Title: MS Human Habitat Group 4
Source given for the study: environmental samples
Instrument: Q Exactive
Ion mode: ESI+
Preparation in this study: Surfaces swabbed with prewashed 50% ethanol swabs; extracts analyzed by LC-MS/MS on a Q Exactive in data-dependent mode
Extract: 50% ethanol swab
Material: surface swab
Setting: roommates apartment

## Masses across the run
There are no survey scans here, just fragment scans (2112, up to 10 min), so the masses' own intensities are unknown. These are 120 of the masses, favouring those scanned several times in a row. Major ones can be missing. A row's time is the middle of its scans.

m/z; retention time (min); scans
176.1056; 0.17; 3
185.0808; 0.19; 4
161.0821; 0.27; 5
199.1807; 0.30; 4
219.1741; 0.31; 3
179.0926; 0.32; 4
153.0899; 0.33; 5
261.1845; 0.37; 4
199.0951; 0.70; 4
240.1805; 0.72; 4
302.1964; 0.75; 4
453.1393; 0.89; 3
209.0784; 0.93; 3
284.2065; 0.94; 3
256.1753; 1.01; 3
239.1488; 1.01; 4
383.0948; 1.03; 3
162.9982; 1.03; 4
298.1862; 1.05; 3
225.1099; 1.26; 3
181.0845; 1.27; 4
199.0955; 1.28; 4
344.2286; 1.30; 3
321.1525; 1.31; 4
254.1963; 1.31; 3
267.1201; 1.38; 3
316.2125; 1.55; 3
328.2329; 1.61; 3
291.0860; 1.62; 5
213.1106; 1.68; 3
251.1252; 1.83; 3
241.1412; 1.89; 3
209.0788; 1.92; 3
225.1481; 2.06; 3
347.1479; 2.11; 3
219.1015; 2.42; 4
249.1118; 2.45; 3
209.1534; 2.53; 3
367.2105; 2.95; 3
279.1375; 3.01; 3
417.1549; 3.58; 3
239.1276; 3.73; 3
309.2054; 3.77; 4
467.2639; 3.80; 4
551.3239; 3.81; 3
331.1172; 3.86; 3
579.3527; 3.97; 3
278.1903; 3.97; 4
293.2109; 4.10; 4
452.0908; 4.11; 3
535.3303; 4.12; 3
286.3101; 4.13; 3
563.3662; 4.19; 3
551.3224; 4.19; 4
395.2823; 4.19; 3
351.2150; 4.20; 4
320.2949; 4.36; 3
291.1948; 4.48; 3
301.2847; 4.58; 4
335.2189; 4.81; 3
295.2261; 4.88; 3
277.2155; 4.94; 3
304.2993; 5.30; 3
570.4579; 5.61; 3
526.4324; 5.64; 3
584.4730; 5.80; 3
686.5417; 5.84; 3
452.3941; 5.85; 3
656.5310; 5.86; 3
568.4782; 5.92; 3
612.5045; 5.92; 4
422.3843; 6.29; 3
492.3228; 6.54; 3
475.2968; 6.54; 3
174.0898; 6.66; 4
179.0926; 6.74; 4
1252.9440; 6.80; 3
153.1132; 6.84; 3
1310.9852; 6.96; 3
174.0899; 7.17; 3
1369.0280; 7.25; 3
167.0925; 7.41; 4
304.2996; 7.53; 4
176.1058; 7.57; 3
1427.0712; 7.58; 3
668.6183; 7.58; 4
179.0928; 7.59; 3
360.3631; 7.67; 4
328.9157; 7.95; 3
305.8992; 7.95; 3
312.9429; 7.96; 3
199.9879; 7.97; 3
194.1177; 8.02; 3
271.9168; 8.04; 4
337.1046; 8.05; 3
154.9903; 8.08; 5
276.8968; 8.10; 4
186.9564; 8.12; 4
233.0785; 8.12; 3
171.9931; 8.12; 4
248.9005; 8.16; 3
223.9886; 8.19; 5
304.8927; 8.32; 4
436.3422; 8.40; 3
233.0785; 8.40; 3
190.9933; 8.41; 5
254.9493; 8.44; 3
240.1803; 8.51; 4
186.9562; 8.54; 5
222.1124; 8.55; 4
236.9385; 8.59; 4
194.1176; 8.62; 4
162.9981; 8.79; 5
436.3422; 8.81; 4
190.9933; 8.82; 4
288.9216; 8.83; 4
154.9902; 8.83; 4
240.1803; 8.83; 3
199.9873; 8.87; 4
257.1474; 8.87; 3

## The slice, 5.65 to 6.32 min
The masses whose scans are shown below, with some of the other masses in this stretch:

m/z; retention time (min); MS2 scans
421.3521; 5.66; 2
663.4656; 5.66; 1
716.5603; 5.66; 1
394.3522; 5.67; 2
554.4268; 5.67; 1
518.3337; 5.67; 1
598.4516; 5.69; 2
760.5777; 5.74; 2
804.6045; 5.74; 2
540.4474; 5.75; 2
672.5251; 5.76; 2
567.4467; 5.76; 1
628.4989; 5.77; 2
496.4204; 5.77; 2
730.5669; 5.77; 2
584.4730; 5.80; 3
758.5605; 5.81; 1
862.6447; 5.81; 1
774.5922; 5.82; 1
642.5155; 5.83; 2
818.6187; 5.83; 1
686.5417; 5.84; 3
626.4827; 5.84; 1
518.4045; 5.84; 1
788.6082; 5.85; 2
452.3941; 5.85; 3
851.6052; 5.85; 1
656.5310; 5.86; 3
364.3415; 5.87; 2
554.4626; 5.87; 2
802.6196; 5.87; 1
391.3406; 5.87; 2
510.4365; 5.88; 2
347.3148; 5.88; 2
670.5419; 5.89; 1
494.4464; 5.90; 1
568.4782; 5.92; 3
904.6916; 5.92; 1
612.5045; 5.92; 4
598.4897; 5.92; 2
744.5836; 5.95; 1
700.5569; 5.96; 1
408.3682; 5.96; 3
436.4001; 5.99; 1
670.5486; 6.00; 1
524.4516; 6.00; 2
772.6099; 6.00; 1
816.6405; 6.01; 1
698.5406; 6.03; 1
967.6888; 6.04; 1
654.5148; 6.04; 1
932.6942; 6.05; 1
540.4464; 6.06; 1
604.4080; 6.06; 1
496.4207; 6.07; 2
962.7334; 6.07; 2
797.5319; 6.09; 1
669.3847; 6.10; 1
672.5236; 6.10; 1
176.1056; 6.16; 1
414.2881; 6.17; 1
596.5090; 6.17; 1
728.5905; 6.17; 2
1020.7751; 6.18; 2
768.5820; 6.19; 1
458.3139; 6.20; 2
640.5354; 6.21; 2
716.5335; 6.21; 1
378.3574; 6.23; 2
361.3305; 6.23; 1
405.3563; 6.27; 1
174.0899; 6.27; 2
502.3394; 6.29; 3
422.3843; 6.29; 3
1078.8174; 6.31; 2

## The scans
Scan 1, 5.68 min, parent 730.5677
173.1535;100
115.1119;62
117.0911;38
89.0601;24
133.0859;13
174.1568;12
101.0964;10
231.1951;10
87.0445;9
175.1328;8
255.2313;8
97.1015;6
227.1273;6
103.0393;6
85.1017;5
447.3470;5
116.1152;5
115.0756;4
[M+NH4]+ of C37H76O12; a weak lead is CCCCCCCCCCCCCCCOCCOCCOCCOCCOCCOCCOCCOCCOCCOCCOCCO or something close to it. This scan alone may not settle the call.
Assigned peaks: 85.1017: C6H13+; 87.0445: C4H7O2+; 89.0601: C4H9O2+; 97.1015: C7H13+; 101.0964: C6H13O+; 103.0393: C4H7O3+; 115.0756: C6H11O2+; 115.1119: C7H15O+; 117.0911: C6H13O2+; 173.1535: C10H21O2+; 175.1328: C9H19O3+; 227.1273: C12H19O4+; 231.1951: C13H27O3+; 255.2313: C16H31O2+
Candidates for C37H76O12 [M+NH4]+, with the chance of each: CCCCCCCCCCCCCCCOCCOCCOCCOCCOCCOCCOCCOCCOCCOCCOCCO 0.33; other 0.67

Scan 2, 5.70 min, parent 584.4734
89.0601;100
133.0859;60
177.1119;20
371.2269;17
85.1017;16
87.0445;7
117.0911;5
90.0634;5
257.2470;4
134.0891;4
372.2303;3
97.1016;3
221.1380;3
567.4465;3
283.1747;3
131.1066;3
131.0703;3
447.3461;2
[M+NH4]+ of C30H62O9; a weak lead is CCCCCCCCCCCCCCOCCOCCOCCOCCOCCOCCOCCOCCO or something close to it. Likely class: Organooxygen compounds.
Assigned peaks: 85.1017: C6H13+; 87.0445: C4H7O2+; 89.0601: C4H9O2+; 117.0911: C6H13O2+; 177.1119: C8H17O4+; 257.2470: C16H33O2+; 371.2269: C16H35O9+

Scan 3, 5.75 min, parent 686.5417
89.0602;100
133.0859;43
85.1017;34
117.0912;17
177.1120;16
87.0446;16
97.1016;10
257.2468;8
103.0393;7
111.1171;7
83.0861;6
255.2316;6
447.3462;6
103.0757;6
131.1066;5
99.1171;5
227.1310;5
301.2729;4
[M+NH4]+ of C35H72O11; a weak lead is CCCCCCCCCCCCCCCOCCOCCOCCOCCOCCOCCOCCOCCOCCOCCO or something close to it.
Assigned peaks: 83.0861: C6H11+; 85.1017: C6H13+; 87.0446: C4H7O2+; 89.0602: C4H9O2+; 97.1016: C7H13+; 99.1171: C7H15+; 103.0393: C4H7O3+; 103.0757: C5H11O2+; 111.1171: C8H15+; 117.0912: C6H13O2+; 131.1066: C7H15O2+; 177.1120: C8H17O4+; 255.2316: C16H31O2+; 257.2468: C16H33O2+; 301.2729: C18H37O3+

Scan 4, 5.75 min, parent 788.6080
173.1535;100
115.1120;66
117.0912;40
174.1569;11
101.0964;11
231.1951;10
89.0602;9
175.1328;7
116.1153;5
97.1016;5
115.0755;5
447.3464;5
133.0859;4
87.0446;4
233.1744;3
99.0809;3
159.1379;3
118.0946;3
Ion C40H86NO13+, likely [M+NH4]+ of C40H82O13; structure open.
Assigned peaks: 89.0602: C4H9O2+; 97.1016: C7H13+; 101.0964: C6H13O+; 115.0755: C6H11O2+; 115.1120: C7H15O+; 117.0912: C6H13O2+; 173.1535: C10H21O2+; 175.1328: C9H19O3+; 231.1951: C13H27O3+
Candidates for C40H82O13 [M+NH4]+, with the chance of each: CCCCOCC(C)OCC(C)OCC(C)OCC(C)OCC(C)OCC(C)OCC(C)OCC(C)OCC(C)OCC(C)OCC(C)OCC(C)O 0.49; CCCCOC(C)COC(C)COC(C)COC(C)COC(C)COC(C)COC(C)COC(C)COC(C)COC(C)COC(C)COC(C)CO 0.15; other 0.36

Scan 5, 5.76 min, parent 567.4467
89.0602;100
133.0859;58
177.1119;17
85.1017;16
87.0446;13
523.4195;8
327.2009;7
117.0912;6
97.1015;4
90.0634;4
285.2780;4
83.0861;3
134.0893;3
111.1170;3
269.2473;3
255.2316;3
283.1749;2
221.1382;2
Elutes with scan 2, and the two masses fit one molecule, C30H62O9, as [M+NH4]+ there and [M+H]+ here. [M+H]+ of C30H62O9; a weak lead is CCCCCCCCCCCCCCOCCOCCOCCOCCOCCOCCOCCOCCO or something close to it.
Assigned peaks: 85.1017: C6H13+; 87.0446: C4H7O2+; 89.0602: C4H9O2+; 97.1015: C7H13+; 117.0912: C6H13O2+; 177.1119: C8H17O4+; 327.2009: C14H31O8+; 523.4195: C28H59O8+ loss of C2H4O

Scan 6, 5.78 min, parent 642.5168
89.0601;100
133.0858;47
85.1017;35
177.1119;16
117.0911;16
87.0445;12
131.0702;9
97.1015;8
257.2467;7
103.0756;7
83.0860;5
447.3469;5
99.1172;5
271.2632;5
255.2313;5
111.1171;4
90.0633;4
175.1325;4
Ion C33H72NO10+, likely [M+NH4]+ of C33H68O10; structure open. Likely class: Organooxygen compounds. This scan alone may not settle the call.
Assigned peaks: 83.0860: C6H11+; 85.1017: C6H13+; 87.0445: C4H7O2+; 89.0601: C4H9O2+; 97.1015: C7H13+; 99.1172: C7H15+; 103.0756: C5H11O2+; 111.1171: C8H15+; 117.0911: C6H13O2+; 131.0702: C6H11O3+; 175.1325: C9H19O3+; 177.1119: C8H17O4+; 255.2313: C16H31O2+; 257.2467: C16H33O2+; 271.2632: C17H35O2+
Candidates for C33H68O10 [M+NH4]+, with the chance of each: CCCCCCCCCCCCOCCOCCOCCOCCOCCOCCOCCOCCOCCOC(C)C 0.14; other 0.86

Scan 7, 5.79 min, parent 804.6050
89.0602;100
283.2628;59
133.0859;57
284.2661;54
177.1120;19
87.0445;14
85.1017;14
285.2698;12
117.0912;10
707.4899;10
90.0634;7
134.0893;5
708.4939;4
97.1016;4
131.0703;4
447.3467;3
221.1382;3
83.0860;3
Ion C40H86NO14+, likely [M+NH4]+ of C40H82O14; structure open.
Assigned peaks: 85.1017: C6H13+; 87.0445: C4H7O2+; 89.0602: C4H9O2+; 97.1016: C7H13+; 117.0912: C6H13O2+; 177.1120: C8H17O4+; 283.2628: C18H35O2+

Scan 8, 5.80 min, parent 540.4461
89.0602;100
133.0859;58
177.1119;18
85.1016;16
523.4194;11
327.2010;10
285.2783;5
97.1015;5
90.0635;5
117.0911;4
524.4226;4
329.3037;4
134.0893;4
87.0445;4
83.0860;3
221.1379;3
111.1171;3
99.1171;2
[M+NH4]+ of C28H58O8; a weak lead is CCCCCCCCCCCCCCOCCOCCOCCOCCOCCOCCOCCO or something close to it.
Assigned peaks: 85.1016: C6H13+; 97.1015: C7H13+; 117.0911: C6H13O2+; 285.2783: C18H37O2+; 327.2010: C14H31O8+; 523.4194: C28H59O8+ loss of NH3

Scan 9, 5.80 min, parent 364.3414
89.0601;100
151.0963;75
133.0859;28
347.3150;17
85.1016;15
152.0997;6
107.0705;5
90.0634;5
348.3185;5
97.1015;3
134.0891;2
[M+NH4]+ of C20H42O4; a weak lead is 2-[2-(2-tetradecoxyethoxy)ethoxy]ethanol, CCCCCCCCCCCCCCOCCOCCOCCO or something close to it.
Assigned peaks: 85.1016: C6H13+; 107.0705: C4H11O3+; 151.0963: C6H15O4+; 347.3150: C20H43O4+ loss of NH3

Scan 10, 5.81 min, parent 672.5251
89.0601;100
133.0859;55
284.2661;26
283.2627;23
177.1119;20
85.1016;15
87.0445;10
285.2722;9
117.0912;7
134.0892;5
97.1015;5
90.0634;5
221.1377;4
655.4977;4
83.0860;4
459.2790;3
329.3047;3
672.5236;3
[M+NH4]+ of C34H70O11; a weak lead is CCCCCCCCCCCCCCOCCOCCOCCOCCOCCOCCOCCOCCOCCOCCO or something close to it.
Assigned peaks: 85.1016: C6H13+; 87.0445: C4H7O2+; 89.0601: C4H9O2+; 97.1015: C7H13+; 117.0912: C6H13O2+; 177.1119: C8H17O4+; 283.2627: C18H35O2+; 672.5236: precursor
Candidates for C34H70O11 [M+NH4]+, with the chance of each: CCCCCCCCCCCCCCOCCOCCOCCOCCOCCOCCOCCOCCOCCOCCO 0.40; other 0.60

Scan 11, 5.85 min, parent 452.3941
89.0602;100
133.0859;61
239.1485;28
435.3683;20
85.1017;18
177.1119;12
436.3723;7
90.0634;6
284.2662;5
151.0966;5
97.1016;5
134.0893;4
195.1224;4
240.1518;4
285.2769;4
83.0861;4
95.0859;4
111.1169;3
[M+NH4]+ of C24H50O6; a weak lead is CCCCCCCCCCCCCCOCCOCCOCCOCCOCCO or something close to it. Likely class: Organooxygen compounds.
Assigned peaks: 85.1017: C6H13+; 97.1016: C7H13+; 151.0966: C6H15O4+; 239.1485: C10H23O6+; 435.3683: C24H51O6+ loss of NH3

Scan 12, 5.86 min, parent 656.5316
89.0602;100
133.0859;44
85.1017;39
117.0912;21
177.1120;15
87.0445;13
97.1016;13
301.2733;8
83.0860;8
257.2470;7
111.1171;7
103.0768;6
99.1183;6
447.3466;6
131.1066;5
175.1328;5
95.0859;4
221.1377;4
[M+NH4]+ of C34H70O10; a weak lead is CCCCCCCCCCCCCCCCOCCOCCOCCOCCOCCOCCOCCOCCOCCO or something close to it.
Assigned peaks: 83.0860: C6H11+; 85.1017: C6H13+; 87.0445: C4H7O2+; 95.0859: C7H11+; 97.1016: C7H13+; 111.1171: C8H15+; 117.0912: C6H13O2+; 131.1066: C7H15O2+; 175.1328: C9H19O3+; 257.2470: C16H33O2+; 301.2733: C18H37O3+

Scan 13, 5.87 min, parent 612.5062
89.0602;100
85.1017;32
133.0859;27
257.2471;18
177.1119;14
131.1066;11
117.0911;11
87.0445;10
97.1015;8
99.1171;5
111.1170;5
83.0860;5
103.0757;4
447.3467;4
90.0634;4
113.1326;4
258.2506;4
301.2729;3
[M+NH4]+ of C32H66O9; a weak lead is CCCCCCCCCCCCCCCCOCCOCCOCCOCCOCCOCCOCCOCCO or something close to it. Likely class: Organooxygen compounds.
Assigned peaks: 83.0860: C6H11+; 85.1017: C6H13+; 87.0445: C4H7O2+; 97.1015: C7H13+; 99.1171: C7H15+; 103.0757: C5H11O2+; 111.1170: C8H15+; 117.0911: C6H13O2+; 131.1066: C7H15O2+; 257.2471: C16H33O2+

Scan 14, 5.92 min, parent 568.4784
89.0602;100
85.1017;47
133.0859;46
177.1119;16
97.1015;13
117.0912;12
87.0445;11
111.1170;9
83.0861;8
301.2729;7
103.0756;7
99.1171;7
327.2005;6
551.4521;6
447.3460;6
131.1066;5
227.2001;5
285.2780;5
[M+NH4]+ of C30H62O8; a weak lead is CCCCCCCCCCCCCCCCOCCOCCOCCOCCOCCOCCOCCO or something close to it.
Assigned peaks: 83.0861: C6H11+; 85.1017: C6H13+; 87.0445: C4H7O2+; 97.1015: C7H13+; 99.1171: C7H15+; 103.0756: C5H11O2+; 111.1170: C8H15+; 117.0912: C6H13O2+; 131.1066: C7H15O2+; 227.2001: C14H27O2+; 285.2780: C18H37O2+; 301.2729: C18H37O3+; 327.2005: C14H31O8+; 551.4521: C30H63O8+ loss of NH3

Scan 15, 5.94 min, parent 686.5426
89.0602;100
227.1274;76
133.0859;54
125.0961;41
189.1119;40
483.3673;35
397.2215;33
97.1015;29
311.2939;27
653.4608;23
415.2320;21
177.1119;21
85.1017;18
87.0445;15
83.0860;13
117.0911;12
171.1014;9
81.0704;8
[M+NH4]+ of C35H72O11; a weak lead is CCCCCCCCCCCCCCCOCCOCCOCCOCCOCCOCCOCCOCCOCCOCCO or something close to it. Likely class: Organooxygen compounds. This scan alone may not settle the call.
Assigned peaks: 81.0704: C6H9+; 83.0860: C6H11+; 85.1017: C6H13+; 87.0445: C4H7O2+; 89.0602: C4H9O2+; 97.1015: C7H13+; 117.0911: C6H13O2+; 125.0961: C8H13O+; 171.1014: C9H15O3+; 177.1119: C8H17O4+; 189.1119: C9H17O4+; 227.1274: C12H19O4+; 311.2939: C20H39O2+
Candidates for C35H72O11 [M+NH4]+, with the chance of each: CCCCCCCCCCCCCCCOCCOCCOCCOCCOCCOCCOCCOCCOCCOCCO 0.33; other 0.67

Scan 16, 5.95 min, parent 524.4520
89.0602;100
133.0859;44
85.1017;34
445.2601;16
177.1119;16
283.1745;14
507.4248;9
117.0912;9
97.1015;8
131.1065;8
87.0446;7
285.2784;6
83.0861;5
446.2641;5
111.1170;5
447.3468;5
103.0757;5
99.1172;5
[M+NH4]+ of C28H58O7; a weak lead is CCCCCCCCCCCCCCCCOCCOCCOCCOCCOCCOCCO or something close to it. Likely class: Organooxygen compounds.
Assigned peaks: 83.0861: C6H11+; 85.1017: C6H13+; 87.0446: C4H7O2+; 97.1015: C7H13+; 99.1172: C7H15+; 103.0757: C5H11O2+; 111.1170: C8H15+; 117.0912: C6H13O2+; 131.1065: C7H15O2+; 283.1745: C12H27O7+; 285.2784: C18H37O2+; 507.4248: C28H59O7+ loss of NH3

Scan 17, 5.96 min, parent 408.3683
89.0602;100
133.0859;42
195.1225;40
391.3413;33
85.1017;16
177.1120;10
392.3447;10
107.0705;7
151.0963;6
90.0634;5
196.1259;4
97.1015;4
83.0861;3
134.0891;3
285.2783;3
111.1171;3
[M+NH4]+ of C22H46O5; a weak lead is 2-[2-[2-(2-tetradecoxyethoxy)ethoxy]ethoxy]ethanol, CCCCCCCCCCCCCCOCCOCCOCCOCCO or something close to it.
Assigned peaks: 85.1017: C6H13+; 107.0705: C4H11O3+; 151.0963: C6H15O4+; 195.1225: C8H19O5+; 391.3413: C22H47O5+ loss of NH3

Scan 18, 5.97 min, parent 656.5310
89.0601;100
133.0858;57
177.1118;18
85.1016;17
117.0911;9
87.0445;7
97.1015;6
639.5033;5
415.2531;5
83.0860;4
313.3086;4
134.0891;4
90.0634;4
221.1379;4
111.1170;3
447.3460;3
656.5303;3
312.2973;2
[M+NH4]+ of C34H70O10; a weak lead is CCCCCCCCCCCCCCCCOCCOCCOCCOCCOCCOCCOCCOCCOCCO or something close to it. Likely class: Organooxygen compounds.
Assigned peaks: 83.0860: C6H11+; 85.1016: C6H13+; 87.0445: C4H7O2+; 97.1015: C7H13+; 117.0911: C6H13O2+; 313.3086: C20H41O2+; 415.2531: C18H39O10+; 639.5033: C34H71O10+ loss of NH3; 656.5303: precursor

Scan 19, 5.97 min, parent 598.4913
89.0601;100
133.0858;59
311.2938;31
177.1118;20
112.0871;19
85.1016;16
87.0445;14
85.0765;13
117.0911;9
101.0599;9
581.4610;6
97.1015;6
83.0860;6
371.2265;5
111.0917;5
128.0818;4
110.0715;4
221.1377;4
[M+NH4]+ of C31H64O9; a weak lead is CCCCCCCCCCCCCCCOCCOCCOCCOCCOCCOCCOCCOCCO or something close to it.
Assigned peaks: 83.0860: C6H11+; 85.1016: C6H13+; 87.0445: C4H7O2+; 97.1015: C7H13+; 101.0599: C5H9O2+; 117.0911: C6H13O2+; 311.2938: C20H39O2+; 371.2265: C16H35O9+; 581.4610: C31H65O9+ loss of NH3

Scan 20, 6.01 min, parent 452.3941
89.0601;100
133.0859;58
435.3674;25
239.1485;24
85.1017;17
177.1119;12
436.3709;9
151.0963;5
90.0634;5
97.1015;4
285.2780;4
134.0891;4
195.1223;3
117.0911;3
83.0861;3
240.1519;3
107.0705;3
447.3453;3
[M+NH4]+ of C24H50O6; a weak lead is CCCCCCCCCCCCCCOCCOCCOCCOCCOCCO or something close to it. Likely class: Organooxygen compounds.
Assigned peaks: 85.1017: C6H13+; 97.1015: C7H13+; 151.0963: C6H15O4+; 239.1485: C10H23O6+; 435.3674: C24H51O6+ loss of NH3

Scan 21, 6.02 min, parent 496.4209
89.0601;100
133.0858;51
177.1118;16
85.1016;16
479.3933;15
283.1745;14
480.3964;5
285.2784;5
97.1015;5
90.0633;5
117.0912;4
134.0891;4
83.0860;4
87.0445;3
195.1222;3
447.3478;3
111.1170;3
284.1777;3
[M+NH4]+ of C26H54O7; a weak lead is 3,6,9,12,15,18-Hexaoxadotriacontan-1-ol, CCCCCCCCCCCCCCOCCOCCOCCOCCOCCOCCO or something close to it.
Assigned peaks: 85.1016: C6H13+; 97.1015: C7H13+; 117.0912: C6H13O2+; 283.1745: C12H27O7+; 479.3933: C26H55O7+ loss of NH3

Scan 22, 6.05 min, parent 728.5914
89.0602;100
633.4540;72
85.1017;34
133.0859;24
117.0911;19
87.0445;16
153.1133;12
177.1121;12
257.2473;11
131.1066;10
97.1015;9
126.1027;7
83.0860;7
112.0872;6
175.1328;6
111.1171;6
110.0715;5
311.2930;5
Ion C38H82NO11+, likely [M+NH4]+ of C38H78O11; structure open.
Assigned peaks: 83.0860: C6H11+; 85.1017: C6H13+; 87.0445: C4H7O2+; 97.1015: C7H13+; 111.1171: C8H15+; 117.0911: C6H13O2+; 131.1066: C7H15O2+; 175.1328: C9H19O3+; 257.2473: C16H33O2+; 311.2930: C20H39O2+
Candidates for C38H78O11 [M+NH4]+, with the chance of each: CCCCCCCCCCCCOCC(C)OCC(C)OCC(C)OCC(C)OCC(C)OCC(C)OCCOCCOCCOCCO 0.08; CCCCCCCCCCCCCCOCC(C)OCC(C)OCC(C)OCC(C)OCCOCCOCCOCCOCCOCCO 0.07; CCCCCCCCCCCCCOCC(C)OCC(C)OCC(C)OCC(C)OCC(C)OCCOCCOCCOCCOCCO 0.06; other 0.79

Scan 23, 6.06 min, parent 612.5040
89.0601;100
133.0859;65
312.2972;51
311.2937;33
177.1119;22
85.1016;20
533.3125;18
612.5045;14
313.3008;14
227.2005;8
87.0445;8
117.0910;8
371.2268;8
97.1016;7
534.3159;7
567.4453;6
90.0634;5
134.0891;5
[M+NH4]+ of C32H66O9; a weak lead is CCCCCCCCCCCCCCCCOCCOCCOCCOCCOCCOCCOCCOCCO or something close to it.
Assigned peaks: 85.1016: C6H13+; 87.0445: C4H7O2+; 97.1016: C7H13+; 117.0910: C6H13O2+; 227.2005: C14H27O2+; 311.2937: C20H39O2+; 371.2268: C16H35O9+; 567.4453: C30H63O9+ loss of C2H7N; 612.5045: precursor
Candidates for C32H66O9 [M+NH4]+, with the chance of each: CCCCCCCCCCCCCCCCOCCOCCOCCOCCOCCOCCOCCOCCO 0.29; other 0.71

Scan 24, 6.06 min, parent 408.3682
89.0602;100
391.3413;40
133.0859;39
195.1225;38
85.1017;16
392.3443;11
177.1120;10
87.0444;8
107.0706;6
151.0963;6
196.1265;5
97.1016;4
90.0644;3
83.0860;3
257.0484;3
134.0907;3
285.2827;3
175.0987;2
[M+NH4]+ of C22H46O5; a weak lead is 2-[2-[2-(2-tetradecoxyethoxy)ethoxy]ethoxy]ethanol, CCCCCCCCCCCCCCOCCOCCOCCOCCO or something close to it. Likely class: Organooxygen compounds.
Assigned peaks: 85.1017: C6H13+; 87.0444: C4H7O2+; 107.0706: C4H11O3+; 151.0963: C6H15O4+; 195.1225: C8H19O5+; 391.3413: C22H47O5+ loss of NH3

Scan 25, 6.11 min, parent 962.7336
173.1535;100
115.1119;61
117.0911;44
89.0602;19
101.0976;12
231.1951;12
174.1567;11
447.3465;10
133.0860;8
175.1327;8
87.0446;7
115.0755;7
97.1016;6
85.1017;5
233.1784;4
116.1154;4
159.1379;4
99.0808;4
Best ion formula, uncertain: C49H104NO16+.
Assigned peaks: 85.1017: C6H13+; 87.0446: C4H7O2+; 89.0602: C4H9O2+; 97.1016: C7H13+; 115.0755: C6H11O2+; 115.1119: C7H15O+; 117.0911: C6H13O2+; 159.1379: C9H19O2+; 173.1535: C10H21O2+; 175.1327: C9H19O3+; 231.1951: C13H27O3+; 447.3465: C28H47O4+
Candidates for C49H100O16 [M+NH4]+, with the chance of each: CCCCOCC(C)OCC(C)OCC(C)OCC(C)OCC(C)OCC(C)OCC(C)OCC(C)OCC(C)OCC(C)OCC(C)OCC(C)OCC(C)OCC(C)OCC(C)O (in silico) 0.13; other 0.87

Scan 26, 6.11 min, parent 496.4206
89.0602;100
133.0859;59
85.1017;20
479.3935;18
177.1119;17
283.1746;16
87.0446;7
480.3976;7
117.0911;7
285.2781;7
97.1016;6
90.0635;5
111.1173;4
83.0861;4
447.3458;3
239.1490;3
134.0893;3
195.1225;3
[M+NH4]+ of C26H54O7; a weak lead is 3,6,9,12,15,18-Hexaoxadotriacontan-1-ol, CCCCCCCCCCCCCCOCCOCCOCCOCCOCCOCCO or something close to it.
Assigned peaks: 85.1017: C6H13+; 87.0446: C4H7O2+; 97.1016: C7H13+; 117.0911: C6H13O2+; 283.1746: C12H27O7+; 479.3935: C26H55O7+ loss of NH3

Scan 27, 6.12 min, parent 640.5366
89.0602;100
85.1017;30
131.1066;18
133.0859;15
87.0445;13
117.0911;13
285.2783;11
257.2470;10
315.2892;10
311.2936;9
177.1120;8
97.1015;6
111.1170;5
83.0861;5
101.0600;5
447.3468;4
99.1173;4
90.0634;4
Ion C34H74NO9+, likely [M+NH4]+ of C34H70O9; structure open.
Assigned peaks: 83.0861: C6H11+; 85.1017: C6H13+; 87.0445: C4H7O2+; 97.1015: C7H13+; 99.1173: C7H15+; 101.0600: C5H9O2+; 111.1170: C8H15+; 117.0911: C6H13O2+; 131.1066: C7H15O2+; 257.2470: C16H33O2+; 285.2783: C18H37O2+; 311.2936: C20H39O2+; 315.2892: C19H39O3+
Candidates for C34H70O9 [M+NH4]+, with the chance of each: CCCCCCCCCCCCOCC(C)OCC(C)OCC(C)OCC(C)OCC(C)OCC(C)OCCOCCO 0.10; other 0.90

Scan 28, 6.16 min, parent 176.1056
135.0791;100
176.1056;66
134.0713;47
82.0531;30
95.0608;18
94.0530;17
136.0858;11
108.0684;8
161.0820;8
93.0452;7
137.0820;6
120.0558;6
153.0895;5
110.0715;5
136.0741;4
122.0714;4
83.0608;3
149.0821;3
By mass alone: 134.0713 C7H8N3+, 120.0558 C6H6N3+. No formula scored well. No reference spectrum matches.

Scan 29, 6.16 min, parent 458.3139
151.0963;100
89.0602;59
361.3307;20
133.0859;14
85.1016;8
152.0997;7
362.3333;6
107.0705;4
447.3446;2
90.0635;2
[M+NH4]+ of C21H44O7S; probably 2-[2-(2-pentadecoxyethoxy)ethoxy]ethyl hydrogen sulfate, CCCCCCCCCCCCCCCOCCOCCOCCOS(=O)(=O)O or a near isomer.
Assigned peaks: 85.1016: C6H13+; 89.0602: C4H9O2+; 107.0705: C4H11O3+; 151.0963: C6H15O4+; 361.3307: C21H45O4+ loss of H3NO3S

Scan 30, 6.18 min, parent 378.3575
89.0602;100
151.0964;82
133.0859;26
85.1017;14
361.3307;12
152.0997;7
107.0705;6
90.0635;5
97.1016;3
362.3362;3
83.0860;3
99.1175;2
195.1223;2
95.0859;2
[M+NH4]+ of C21H44O4; a weak lead is 2-[2-(2-pentadecoxyethoxy)ethoxy]ethanol, CCCCCCCCCCCCCCCOCCOCCOCCO or something close to it.
Assigned peaks: 85.1017: C6H13+; 107.0705: C4H11O3+; 151.0964: C6H15O4+; 361.3307: C21H45O4+ loss of NH3

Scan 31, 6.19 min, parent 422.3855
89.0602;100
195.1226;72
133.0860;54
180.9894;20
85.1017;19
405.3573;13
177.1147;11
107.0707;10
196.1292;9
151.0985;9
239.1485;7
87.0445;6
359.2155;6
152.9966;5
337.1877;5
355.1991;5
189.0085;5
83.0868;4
[M+NH4]+ of C23H48O5; a weak lead is 2-[2-[2-(2-pentadecoxyethoxy)ethoxy]ethoxy]ethanol, CCCCCCCCCCCCCCCOCCOCCOCCOCCO or something close to it.
Assigned peaks: 85.1017: C6H13+; 87.0445: C4H7O2+; 107.0707: C4H11O3+; 195.1226: C8H19O5+; 405.3573: C23H49O5+ loss of NH3

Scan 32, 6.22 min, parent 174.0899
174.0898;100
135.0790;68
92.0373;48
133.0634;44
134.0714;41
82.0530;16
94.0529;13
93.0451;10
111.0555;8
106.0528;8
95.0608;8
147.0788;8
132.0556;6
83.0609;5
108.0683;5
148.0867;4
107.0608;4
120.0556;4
Precursor loses HCN to 147.0788. By mass alone: 134.0714 C7H8N3+, 132.0556 C7H6N3+, 120.0556 C6H6N3+, 107.0608 C6H7N2+, 95.0608 C5H7N2+. No formula scored well. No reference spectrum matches.

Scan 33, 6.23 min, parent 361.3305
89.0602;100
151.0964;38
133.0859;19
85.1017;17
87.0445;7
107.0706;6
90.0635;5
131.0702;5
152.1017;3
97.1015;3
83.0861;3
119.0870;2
Comes out with scan 30, and the two masses fit one molecule, C21H44O4, as [M+NH4]+ there and [M+H]+ here. [M+H]+ of C21H44O4; probably 2-[2-(2-pentadecoxyethoxy)ethoxy]ethanol, CCCCCCCCCCCCCCCOCCOCCOCCO or a near isomer. Likely class: Organooxygen compounds.
Assigned peaks: 85.1017: C6H13+; 87.0445: C4H7O2+; 107.0706: C4H11O3+; 131.0702: C6H11O3+; 151.0964: C6H15O4+

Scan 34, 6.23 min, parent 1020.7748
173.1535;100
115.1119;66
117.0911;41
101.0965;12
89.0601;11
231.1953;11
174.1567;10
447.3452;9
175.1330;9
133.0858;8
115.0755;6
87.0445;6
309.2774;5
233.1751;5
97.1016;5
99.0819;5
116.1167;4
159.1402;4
Best ion formula, uncertain: C52H110NO17+.
Assigned peaks: 87.0445: C4H7O2+; 89.0601: C4H9O2+; 97.1016: C7H13+; 101.0965: C6H13O+; 115.0755: C6H11O2+; 115.1119: C7H15O+; 117.0911: C6H13O2+; 173.1535: C10H21O2+; 175.1330: C9H19O3+; 231.1953: C13H27O3+; 233.1751: C12H25O4+; 309.2774: C20H37O2+; 447.3452: C28H47O4+
Candidates for C52H106O17 [M+NH4]+, with the chance of each: CCCCOCC(C)OCC(C)OCC(C)OCC(C)OCC(C)OCC(C)OCC(C)OCC(C)OCC(C)OCC(C)OCC(C)OCC(C)OCC(C)OCC(C)OCC(C)OCC(C)O 0.31; other 0.69

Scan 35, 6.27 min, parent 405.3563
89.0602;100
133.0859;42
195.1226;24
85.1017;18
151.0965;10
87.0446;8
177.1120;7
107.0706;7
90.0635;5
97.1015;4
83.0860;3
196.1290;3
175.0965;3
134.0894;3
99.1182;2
Appears at about the same time as scan 31, and together they fit one molecule, C23H48O5, as [M+NH4]+ there and [M+H]+ here. [M+H]+ of C23H48O5; a weak lead is 2-[2-[2-(2-pentadecoxyethoxy)ethoxy]ethoxy]ethanol, CCCCCCCCCCCCCCCOCCOCCOCCOCCO or something close to it.
Assigned peaks: 85.1017: C6H13+; 87.0446: C4H7O2+; 97.1015: C7H13+; 107.0706: C4H11O3+; 151.0965: C6H15O4+; 195.1226: C8H19O5+

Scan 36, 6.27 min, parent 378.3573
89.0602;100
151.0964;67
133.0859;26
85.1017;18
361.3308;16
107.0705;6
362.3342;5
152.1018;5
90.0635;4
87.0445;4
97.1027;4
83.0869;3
Elutes with scan 33, and the two masses fit one molecule, C21H44O4, as [M+H]+ there and [M+NH4]+ here. [M+NH4]+ of C21H44O4; a weak lead is 2-[2-(2-pentadecoxyethoxy)ethoxy]ethanol, CCCCCCCCCCCCCCCOCCOCCOCCO or something close to it. Likely class: Organooxygen compounds.
Assigned peaks: 85.1017: C6H13+; 87.0445: C4H7O2+; 107.0705: C4H11O3+; 151.0964: C6H15O4+; 361.3308: C21H45O4+ loss of NH3

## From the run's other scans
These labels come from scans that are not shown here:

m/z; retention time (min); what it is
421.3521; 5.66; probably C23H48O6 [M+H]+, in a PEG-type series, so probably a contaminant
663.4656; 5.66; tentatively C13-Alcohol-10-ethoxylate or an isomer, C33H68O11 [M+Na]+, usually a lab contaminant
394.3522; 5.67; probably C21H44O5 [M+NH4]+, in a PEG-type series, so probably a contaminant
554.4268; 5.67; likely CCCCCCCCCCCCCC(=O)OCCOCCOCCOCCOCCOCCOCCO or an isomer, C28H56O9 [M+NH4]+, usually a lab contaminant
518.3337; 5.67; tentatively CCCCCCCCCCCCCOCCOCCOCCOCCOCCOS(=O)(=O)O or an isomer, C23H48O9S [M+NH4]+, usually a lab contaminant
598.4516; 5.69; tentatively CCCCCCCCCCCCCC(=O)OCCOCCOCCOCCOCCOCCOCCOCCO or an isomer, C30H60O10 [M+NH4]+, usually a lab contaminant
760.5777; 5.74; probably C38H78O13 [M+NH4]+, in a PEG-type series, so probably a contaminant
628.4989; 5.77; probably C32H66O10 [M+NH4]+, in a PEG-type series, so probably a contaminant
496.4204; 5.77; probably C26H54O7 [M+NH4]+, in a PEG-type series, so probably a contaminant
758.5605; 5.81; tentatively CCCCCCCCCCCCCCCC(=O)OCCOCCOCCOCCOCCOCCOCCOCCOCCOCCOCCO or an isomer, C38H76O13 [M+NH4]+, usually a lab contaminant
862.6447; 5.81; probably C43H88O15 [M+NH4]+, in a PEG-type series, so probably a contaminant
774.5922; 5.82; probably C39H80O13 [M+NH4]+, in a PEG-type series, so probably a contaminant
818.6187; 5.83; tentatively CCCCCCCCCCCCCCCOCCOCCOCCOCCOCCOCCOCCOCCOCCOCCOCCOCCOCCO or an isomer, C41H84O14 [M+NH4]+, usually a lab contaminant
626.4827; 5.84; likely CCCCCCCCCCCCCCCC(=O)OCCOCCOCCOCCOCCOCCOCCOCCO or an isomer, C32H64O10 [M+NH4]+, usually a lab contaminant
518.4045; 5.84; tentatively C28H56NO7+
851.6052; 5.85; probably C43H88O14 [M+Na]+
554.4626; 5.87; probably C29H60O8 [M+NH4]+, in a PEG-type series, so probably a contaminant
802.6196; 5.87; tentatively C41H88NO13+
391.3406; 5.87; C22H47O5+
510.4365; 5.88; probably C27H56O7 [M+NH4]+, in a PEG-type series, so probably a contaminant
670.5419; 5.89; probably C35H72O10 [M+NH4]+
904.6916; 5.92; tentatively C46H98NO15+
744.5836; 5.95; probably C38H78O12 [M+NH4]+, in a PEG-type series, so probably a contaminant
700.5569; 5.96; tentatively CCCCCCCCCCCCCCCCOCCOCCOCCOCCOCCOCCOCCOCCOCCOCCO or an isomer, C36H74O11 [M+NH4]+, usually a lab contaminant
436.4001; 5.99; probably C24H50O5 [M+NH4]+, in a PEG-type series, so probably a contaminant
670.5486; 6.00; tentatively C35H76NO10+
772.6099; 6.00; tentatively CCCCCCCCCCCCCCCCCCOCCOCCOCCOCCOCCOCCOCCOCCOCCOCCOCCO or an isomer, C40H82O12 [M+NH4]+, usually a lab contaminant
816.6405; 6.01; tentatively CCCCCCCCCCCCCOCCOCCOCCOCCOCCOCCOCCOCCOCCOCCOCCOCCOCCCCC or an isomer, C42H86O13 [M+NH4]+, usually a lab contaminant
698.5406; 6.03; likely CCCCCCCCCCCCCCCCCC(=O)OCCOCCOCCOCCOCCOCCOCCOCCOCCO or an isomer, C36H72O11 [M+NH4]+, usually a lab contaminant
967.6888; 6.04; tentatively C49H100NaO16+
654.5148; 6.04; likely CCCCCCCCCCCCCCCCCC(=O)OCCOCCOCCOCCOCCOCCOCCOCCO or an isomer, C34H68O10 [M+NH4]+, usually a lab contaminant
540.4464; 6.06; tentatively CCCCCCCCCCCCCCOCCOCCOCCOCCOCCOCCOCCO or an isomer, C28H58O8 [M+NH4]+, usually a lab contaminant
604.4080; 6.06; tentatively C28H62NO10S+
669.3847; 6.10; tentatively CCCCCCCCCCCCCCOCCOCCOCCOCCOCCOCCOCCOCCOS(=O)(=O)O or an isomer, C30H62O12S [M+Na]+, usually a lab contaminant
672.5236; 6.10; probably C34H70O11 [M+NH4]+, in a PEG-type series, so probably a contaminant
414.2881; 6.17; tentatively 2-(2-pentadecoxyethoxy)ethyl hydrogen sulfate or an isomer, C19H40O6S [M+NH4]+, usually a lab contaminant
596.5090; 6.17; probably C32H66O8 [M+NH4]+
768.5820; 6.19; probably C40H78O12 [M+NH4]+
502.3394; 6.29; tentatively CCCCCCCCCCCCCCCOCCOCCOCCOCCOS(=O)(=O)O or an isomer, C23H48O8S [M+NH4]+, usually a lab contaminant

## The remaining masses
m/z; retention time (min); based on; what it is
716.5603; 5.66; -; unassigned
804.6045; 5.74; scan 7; probably C40H82O14 [M+NH4]+, in a PEG-type series, so probably a contaminant
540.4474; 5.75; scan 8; tentatively CCCCCCCCCCCCCCOCCOCCOCCOCCOCCOCCOCCO or an isomer, C28H58O8 [M+NH4]+, usually a lab contaminant
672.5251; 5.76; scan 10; tentatively CCCCCCCCCCCCCCOCCOCCOCCOCCOCCOCCOCCOCCOCCOCCO or an isomer, C34H70O11 [M+NH4]+, usually a lab contaminant
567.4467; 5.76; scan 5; tentatively CCCCCCCCCCCCCCOCCOCCOCCOCCOCCOCCOCCOCCO or an isomer, C30H62O9 [M+H]+, usually a lab contaminant
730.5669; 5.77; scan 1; tentatively CCCCCCCCCCCCCCCOCCOCCOCCOCCOCCOCCOCCOCCOCCOCCOCCO or an isomer, C37H76O12 [M+NH4]+, usually a lab contaminant
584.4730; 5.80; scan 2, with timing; probably [M+NH4]+ of the molecule that gives 567.4467 (tentatively CCCCCCCCCCCCCCOCCOCCOCCOCCOCCOCCOCCOCCO or an isomer), usually a lab contaminant
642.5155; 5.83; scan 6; probably C33H68O10 [M+NH4]+, in a PEG-type series, so probably a contaminant
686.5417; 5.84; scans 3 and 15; tentatively CCCCCCCCCCCCCCCOCCOCCOCCOCCOCCOCCOCCOCCOCCOCCO or an isomer, C35H72O11 [M+NH4]+, usually a lab contaminant
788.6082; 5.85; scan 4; probably C40H82O13 [M+NH4]+, in a PEG-type series, so probably a contaminant
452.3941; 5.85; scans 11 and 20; tentatively CCCCCCCCCCCCCCOCCOCCOCCOCCOCCO or an isomer, C24H50O6 [M+NH4]+, usually a lab contaminant
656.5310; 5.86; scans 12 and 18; tentatively CCCCCCCCCCCCCCCCOCCOCCOCCOCCOCCOCCOCCOCCOCCO or an isomer, C34H70O10 [M+NH4]+, usually a lab contaminant
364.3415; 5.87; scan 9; tentatively 2-[2-(2-tetradecoxyethoxy)ethoxy]ethanol or an isomer, C20H42O4 [M+NH4]+, usually a lab contaminant
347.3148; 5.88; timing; probably [M+H]+ of the molecule that gives 364.3415 (tentatively 2-[2-(2-tetradecoxyethoxy)ethoxy]ethanol or an isomer), usually a lab contaminant
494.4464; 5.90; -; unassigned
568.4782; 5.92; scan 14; tentatively CCCCCCCCCCCCCCCCOCCOCCOCCOCCOCCOCCOCCO or an isomer, C30H62O8 [M+NH4]+, usually a lab contaminant
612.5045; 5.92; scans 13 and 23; tentatively CCCCCCCCCCCCCCCCOCCOCCOCCOCCOCCOCCOCCOCCO or an isomer, C32H66O9 [M+NH4]+, usually a lab contaminant
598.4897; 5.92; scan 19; tentatively CCCCCCCCCCCCCCCOCCOCCOCCOCCOCCOCCOCCOCCO or an isomer, C31H64O9 [M+NH4]+, usually a lab contaminant
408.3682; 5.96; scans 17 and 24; tentatively 2-[2-[2-(2-tetradecoxyethoxy)ethoxy]ethoxy]ethanol or an isomer, C22H46O5 [M+NH4]+, usually a lab contaminant
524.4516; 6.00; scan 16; tentatively CCCCCCCCCCCCCCCCOCCOCCOCCOCCOCCOCCO or an isomer, C28H58O7 [M+NH4]+, usually a lab contaminant
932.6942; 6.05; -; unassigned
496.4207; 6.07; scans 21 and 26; tentatively 3,6,9,12,15,18-Hexaoxadotriacontan-1-ol or an isomer, C26H54O7 [M+NH4]+, usually a lab contaminant
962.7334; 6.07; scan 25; tentatively C49H104NO16+
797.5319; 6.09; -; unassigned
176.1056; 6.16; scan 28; unassigned
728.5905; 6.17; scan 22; probably C38H78O11 [M+NH4]+
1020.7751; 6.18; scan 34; tentatively C52H110NO17+
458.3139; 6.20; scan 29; likely 2-[2-(2-pentadecoxyethoxy)ethoxy]ethyl hydrogen sulfate or an isomer, C21H44O7S [M+NH4]+, usually a lab contaminant
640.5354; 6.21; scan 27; probably C34H70O9 [M+NH4]+
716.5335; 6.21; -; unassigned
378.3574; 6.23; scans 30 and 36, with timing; probably [M+NH4]+ of the molecule that gives 361.3305 (likely 2-[2-(2-pentadecoxyethoxy)ethoxy]ethanol or an isomer), usually a lab contaminant
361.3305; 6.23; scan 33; likely 2-[2-(2-pentadecoxyethoxy)ethoxy]ethanol or an isomer, C21H44O4 [M+H]+, usually a lab contaminant
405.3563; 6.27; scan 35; tentatively 2-[2-[2-(2-pentadecoxyethoxy)ethoxy]ethoxy]ethanol or an isomer, C23H48O5 [M+H]+, usually a lab contaminant
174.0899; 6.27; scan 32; unassigned
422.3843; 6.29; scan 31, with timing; probably [M+NH4]+ of the molecule that gives 405.3563 (C23H48O5), usually a lab contaminant
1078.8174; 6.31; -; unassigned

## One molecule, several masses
- At 5.76 min, 2 masses probably come from one molecule, tentatively CCCCCCCCCCCCCCOCCOCCOCCOCCOCCOCCOCCOCCO or an isomer (C30H62O9), usually a lab contaminant: 567.4467 [M+H]+ and 584.4730 [M+NH4]+.
- At 5.87 min, 2 masses probably come from one molecule, tentatively 2-[2-(2-tetradecoxyethoxy)ethoxy]ethanol or an isomer (C20H42O4), usually a lab contaminant: 364.3415 [M+NH4]+ and 347.3148 [M+H]+.
- At 6.23 min, 2 masses probably come from one molecule, likely 2-[2-(2-pentadecoxyethoxy)ethoxy]ethanol or an isomer (C21H44O4), usually a lab contaminant: 361.3305 [M+H]+ and 378.3574 [M+NH4]+.
- At 6.27 min, 2 masses probably come from one molecule, tentatively 2-[2-[2-(2-pentadecoxyethoxy)ethoxy]ethoxy]ethanol or an isomer (C23H48O5), usually a lab contaminant: 405.3563 [M+H]+ and 422.3843 [M+NH4]+.